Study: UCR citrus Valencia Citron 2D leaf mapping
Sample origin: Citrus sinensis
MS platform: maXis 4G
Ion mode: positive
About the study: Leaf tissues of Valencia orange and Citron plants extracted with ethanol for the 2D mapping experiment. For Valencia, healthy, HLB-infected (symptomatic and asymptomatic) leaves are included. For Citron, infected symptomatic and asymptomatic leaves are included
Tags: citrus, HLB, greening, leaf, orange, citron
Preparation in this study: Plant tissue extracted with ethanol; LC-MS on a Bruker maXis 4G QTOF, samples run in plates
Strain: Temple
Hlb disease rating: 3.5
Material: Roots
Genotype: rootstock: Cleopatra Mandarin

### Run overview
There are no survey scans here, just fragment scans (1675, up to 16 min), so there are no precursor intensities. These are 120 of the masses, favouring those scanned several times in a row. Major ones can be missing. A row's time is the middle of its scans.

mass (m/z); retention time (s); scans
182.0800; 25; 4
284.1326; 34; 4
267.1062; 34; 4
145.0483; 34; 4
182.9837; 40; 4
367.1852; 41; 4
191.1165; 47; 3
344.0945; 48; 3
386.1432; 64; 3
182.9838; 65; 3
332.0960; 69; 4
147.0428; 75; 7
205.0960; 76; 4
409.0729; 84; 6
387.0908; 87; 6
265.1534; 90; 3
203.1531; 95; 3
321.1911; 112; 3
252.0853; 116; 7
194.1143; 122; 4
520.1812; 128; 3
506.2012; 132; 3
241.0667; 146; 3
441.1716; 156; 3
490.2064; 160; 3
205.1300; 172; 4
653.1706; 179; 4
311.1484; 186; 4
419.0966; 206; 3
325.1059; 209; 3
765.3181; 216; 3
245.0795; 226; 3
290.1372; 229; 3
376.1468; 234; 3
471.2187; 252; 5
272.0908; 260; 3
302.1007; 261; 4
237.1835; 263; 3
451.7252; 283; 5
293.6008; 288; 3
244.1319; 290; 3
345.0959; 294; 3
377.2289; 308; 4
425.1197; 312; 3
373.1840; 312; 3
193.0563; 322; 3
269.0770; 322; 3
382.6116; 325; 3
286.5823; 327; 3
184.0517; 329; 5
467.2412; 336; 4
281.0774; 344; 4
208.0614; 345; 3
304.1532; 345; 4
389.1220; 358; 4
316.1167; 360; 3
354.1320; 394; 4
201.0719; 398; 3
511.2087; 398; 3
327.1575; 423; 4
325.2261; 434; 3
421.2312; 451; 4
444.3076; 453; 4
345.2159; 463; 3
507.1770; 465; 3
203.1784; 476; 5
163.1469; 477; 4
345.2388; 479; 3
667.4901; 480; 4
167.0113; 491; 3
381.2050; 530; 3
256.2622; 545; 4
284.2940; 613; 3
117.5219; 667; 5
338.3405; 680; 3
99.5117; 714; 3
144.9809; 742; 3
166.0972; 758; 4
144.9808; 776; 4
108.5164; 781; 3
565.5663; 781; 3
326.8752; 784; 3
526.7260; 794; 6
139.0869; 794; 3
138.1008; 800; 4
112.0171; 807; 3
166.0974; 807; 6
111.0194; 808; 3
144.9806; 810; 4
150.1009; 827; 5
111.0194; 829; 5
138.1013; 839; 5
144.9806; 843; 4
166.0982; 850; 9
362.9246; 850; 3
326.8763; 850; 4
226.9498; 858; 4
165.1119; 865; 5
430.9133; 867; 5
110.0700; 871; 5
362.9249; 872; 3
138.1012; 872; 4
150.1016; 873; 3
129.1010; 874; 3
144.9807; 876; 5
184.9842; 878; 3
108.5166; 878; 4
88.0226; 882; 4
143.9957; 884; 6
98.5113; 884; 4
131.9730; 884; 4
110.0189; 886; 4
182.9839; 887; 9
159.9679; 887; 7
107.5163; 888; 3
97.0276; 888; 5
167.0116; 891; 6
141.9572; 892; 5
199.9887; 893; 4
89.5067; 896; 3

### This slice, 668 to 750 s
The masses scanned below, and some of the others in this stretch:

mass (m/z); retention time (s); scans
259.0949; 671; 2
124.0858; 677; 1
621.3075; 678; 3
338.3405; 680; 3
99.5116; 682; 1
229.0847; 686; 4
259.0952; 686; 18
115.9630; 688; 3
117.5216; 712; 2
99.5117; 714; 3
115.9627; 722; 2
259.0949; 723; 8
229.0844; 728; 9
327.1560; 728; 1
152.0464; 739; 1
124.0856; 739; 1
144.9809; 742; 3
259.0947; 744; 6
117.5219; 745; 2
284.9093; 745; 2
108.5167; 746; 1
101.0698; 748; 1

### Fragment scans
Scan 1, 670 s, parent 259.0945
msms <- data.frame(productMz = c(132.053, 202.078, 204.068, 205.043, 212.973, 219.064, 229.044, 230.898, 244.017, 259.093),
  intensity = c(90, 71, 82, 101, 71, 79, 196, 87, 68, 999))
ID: Ion formula probably C15H15O4+. A better scan would help confirm this.

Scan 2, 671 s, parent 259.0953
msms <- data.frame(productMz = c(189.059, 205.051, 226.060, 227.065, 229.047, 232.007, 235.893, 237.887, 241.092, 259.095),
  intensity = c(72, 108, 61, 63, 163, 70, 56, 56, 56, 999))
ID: Composition C15H15O4+; not identified further. A better scan would help confirm this.

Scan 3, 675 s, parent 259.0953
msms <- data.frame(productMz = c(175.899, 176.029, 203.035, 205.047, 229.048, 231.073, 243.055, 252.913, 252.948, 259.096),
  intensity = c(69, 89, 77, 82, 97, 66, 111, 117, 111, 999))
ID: Composition C15H15O4+; not identified further. A better scan would help confirm this.

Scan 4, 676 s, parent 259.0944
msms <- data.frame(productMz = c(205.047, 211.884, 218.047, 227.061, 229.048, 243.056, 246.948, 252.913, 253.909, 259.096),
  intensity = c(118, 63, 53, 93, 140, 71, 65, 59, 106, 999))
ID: Composition C15H15O4+; not identified further. A better scan would help confirm this.

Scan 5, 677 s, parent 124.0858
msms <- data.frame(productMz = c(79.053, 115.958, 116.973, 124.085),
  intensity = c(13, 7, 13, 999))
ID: Composition C6H10N3+; not identified further. A better scan would help confirm this.

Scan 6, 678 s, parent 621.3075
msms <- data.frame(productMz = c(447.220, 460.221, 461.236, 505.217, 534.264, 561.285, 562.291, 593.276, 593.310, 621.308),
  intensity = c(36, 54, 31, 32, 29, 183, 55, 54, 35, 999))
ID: Ion formula probably C37H41N4O5+. A better scan would help confirm this. (p = 0.80).
Chance of each structure for C37H40N4O5 [M+H]+: C=Cc1c(C)c2cc3nc(c4c5[nH]c(cc6nc(cc1[nH]2)C(C)=C6CC)c(C)c5C(=C)C4(O)C(=O)OC)C(CCC(=O)OCC)C3 (22%); none of these (78%)
Fragment ions: 621.308 C37H41N4O5+ precursor; 593.310 C36H41N4O4+ (loss of CO); 593.276 C35H37N4O5+ (loss of C2H4); 561.285 C35H37N4O3+ (loss of C2H4O2); 534.264 C35H36NO4+ (loss of C2H5N3O); 505.217 C31H29N4O3+

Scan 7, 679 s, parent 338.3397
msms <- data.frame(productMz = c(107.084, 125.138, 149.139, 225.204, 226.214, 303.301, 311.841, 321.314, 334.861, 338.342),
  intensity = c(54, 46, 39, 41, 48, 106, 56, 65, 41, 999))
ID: Ion formula probably C22H44NO+. A better scan would help confirm this.

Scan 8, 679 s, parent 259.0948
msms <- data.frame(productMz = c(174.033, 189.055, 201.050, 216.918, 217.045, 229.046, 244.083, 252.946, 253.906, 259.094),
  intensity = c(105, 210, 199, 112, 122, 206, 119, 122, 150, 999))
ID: Composition C15H15O4+; not identified further. A better scan would help confirm this.

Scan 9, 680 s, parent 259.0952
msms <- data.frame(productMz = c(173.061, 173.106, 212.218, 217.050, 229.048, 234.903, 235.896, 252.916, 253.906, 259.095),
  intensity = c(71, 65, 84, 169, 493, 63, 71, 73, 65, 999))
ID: Composition C15H15O4+; not identified further. A better scan would help confirm this.

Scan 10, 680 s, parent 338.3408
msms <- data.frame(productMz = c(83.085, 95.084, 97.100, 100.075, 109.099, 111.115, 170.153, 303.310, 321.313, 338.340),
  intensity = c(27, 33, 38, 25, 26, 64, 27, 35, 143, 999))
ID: Tentatively the lipid FA 22:1 amide (C22H43NO, [M+H]+). (p = 0.62).
Fragment ions: 338.340 C22H44NO+ precursor; 321.313 C22H41O+ (loss of NH3); 170.153 C10H20NO+; 111.115 C8H15+; 109.099 C8H13+; 100.075 C5H10NO+; 97.100 C7H13+; 95.084 C7H11+; 83.085 C6H11+

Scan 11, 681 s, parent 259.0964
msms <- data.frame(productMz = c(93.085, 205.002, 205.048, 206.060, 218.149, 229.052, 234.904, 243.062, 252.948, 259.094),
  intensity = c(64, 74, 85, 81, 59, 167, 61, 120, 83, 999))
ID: Ion formula probably C15H15O4+.

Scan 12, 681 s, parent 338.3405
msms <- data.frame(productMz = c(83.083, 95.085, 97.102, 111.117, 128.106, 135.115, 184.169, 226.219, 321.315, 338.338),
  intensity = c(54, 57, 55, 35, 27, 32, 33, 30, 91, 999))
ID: C22H44NO+; most likely C22H43NO as [M+H]+. No structure assigned. (p = 0.79).
Fragment ions: 338.338 C22H44NO+ precursor; 321.315 C22H41O+ (loss of NH3); 184.169 C11H22NO+; 135.115 C10H15+; 128.106 C7H14NO+; 111.117 C8H15+; 97.102 C7H13+; 95.085 C7H11+

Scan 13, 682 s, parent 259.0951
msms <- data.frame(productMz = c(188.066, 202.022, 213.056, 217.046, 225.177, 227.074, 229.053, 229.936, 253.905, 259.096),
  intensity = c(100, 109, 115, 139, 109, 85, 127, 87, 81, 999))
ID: Composition C15H15O4+; not identified further. A better scan would help confirm this.

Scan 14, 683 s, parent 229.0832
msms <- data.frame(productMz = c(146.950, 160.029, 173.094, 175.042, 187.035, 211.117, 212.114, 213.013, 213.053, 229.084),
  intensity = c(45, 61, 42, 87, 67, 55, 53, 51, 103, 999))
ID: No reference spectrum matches. Formula: undetermined. Mass differences fit C3H6 to 187.035.

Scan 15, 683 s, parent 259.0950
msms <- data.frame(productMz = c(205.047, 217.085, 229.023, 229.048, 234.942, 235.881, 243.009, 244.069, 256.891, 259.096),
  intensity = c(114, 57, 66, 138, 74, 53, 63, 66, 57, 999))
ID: Composition C15H15O4+; not identified further. A better scan would help confirm this.

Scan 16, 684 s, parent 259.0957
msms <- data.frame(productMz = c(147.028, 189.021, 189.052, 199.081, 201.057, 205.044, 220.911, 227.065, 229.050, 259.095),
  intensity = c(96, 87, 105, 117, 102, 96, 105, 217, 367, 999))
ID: Ion formula probably C15H15O4+.

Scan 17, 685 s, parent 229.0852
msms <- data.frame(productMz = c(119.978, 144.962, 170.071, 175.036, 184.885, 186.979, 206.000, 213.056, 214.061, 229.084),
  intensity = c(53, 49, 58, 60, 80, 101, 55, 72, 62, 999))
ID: Ion formula probably C14H13O3+. A better scan would help confirm this.

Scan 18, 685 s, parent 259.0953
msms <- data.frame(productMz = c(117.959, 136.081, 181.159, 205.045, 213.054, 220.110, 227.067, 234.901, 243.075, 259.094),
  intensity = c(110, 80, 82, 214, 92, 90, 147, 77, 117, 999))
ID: Composition C15H15O4+; not identified further. A better scan would help confirm this.

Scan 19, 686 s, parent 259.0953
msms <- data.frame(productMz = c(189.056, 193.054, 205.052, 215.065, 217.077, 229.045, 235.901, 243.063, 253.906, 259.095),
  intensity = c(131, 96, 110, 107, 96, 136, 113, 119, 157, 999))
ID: Composition C15H15O4+; not identified further. A better scan would help confirm this.

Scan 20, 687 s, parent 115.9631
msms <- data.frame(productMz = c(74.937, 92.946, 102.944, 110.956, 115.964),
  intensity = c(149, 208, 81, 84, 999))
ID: Reads as inorganic or metal-containing ion. A better scan would help confirm this. (p = 0.78)

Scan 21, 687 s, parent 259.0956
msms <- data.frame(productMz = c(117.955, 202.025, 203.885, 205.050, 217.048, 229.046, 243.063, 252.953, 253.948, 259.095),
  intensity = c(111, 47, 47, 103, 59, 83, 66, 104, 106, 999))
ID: Composition C15H15O4+; not identified further. A better scan would help confirm this.

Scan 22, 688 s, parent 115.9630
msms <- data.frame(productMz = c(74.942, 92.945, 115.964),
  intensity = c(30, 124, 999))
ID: Reads as inorganic or metal-containing ion. A better scan would help confirm this. (p = 0.77)

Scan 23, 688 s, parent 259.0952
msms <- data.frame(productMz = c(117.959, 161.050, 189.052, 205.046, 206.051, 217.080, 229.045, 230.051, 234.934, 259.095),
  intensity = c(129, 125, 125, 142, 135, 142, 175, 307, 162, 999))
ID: Composition C15H15O4+; not identified further. A better scan would help confirm this. Much of the strong signal is not assigned to this ion.

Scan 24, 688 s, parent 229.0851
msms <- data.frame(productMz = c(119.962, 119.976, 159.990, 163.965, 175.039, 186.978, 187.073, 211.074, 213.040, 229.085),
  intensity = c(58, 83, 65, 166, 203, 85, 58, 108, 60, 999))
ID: Ion formula probably C14H13O3+.

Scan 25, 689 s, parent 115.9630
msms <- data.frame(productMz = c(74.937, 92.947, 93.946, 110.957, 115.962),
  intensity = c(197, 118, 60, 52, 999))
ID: Reads as inorganic or metal-containing ion. (p = 0.80)

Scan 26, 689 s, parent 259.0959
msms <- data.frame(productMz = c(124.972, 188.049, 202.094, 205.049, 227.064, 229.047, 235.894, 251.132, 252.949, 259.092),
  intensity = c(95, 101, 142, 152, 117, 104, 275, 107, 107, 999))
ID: Composition C15H15O4+; not identified further. A better scan would help confirm this.

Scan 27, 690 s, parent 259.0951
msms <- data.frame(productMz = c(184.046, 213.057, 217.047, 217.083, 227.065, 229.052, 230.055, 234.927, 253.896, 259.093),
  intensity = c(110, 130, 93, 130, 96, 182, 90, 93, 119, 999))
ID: Composition C15H15O4+; not identified further. A better scan would help confirm this.

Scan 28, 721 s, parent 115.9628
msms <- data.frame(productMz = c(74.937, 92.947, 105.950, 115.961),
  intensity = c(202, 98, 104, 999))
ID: Reads as inorganic or metal-containing ion. (p = 0.80)

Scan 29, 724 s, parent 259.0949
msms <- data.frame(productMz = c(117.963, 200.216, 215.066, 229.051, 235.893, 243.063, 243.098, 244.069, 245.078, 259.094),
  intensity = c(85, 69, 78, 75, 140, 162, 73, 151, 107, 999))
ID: Composition C15H15O4+; not identified further. A better scan would help confirm this.

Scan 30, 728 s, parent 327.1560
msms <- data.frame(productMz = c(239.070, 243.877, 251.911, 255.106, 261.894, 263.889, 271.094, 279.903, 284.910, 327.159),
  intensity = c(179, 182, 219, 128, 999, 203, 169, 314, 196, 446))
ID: Ion formula probably C20H23O4+. A better scan would help confirm this. Much of the strong signal is not assigned to this ion.

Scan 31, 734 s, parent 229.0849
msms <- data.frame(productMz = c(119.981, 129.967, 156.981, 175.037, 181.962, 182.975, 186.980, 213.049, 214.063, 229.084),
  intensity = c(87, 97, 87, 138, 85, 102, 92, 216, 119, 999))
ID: Composition C14H13O3+; not identified further. A better scan would help confirm this.

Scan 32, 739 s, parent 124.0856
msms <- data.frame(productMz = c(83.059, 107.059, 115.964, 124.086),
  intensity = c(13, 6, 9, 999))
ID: Composition C6H10N3+; not identified further. (p = 0.92).
Fragment ions: 124.086 C6H10N3+ precursor; 107.059 C6H7N2+ (loss of NH3); 83.059 C4H7N2+ (loss of C2H3N)

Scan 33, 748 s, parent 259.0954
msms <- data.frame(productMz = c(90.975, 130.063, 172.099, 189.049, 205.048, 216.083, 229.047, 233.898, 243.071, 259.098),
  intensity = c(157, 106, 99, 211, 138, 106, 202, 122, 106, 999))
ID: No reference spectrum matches. Formula: undetermined.

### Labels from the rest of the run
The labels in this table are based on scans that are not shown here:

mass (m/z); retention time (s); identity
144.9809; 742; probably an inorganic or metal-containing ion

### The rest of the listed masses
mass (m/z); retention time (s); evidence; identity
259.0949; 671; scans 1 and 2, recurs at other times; tentatively C15H15O4+ (perhaps background, or a peak's tail)
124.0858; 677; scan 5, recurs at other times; probably C6H10N3+ (perhaps background, or a peak's tail)
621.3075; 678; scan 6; tentatively C37H41N4O5+
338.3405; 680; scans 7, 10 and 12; tentatively FA 22:1 amide, C22H43NO [M+H]+, usually a lab contaminant
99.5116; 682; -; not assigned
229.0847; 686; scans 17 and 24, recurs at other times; tentatively C14H13O3+ (perhaps background, or a peak's tail)
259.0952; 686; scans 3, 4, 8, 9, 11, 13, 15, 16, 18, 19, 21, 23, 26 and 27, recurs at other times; probably C15H15O4+ (perhaps background, or a peak's tail)
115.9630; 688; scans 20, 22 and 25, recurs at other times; probably an inorganic or metal-containing ion (perhaps background, or a peak's tail)
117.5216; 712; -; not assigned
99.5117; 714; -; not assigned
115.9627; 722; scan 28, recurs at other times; probably an inorganic or metal-containing ion (perhaps background, or a peak's tail)
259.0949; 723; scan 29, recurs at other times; probably C15H15O4+ (perhaps background, or a peak's tail)
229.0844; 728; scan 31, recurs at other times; probably C14H13O3+ (perhaps background, or a peak's tail)
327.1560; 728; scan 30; tentatively C20H23O4+ (the spectrum may be mixed)
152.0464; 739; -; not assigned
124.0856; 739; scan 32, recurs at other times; C6H10N3+ (perhaps background, or a peak's tail)
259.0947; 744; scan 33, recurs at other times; not assigned (perhaps background, or a peak's tail)
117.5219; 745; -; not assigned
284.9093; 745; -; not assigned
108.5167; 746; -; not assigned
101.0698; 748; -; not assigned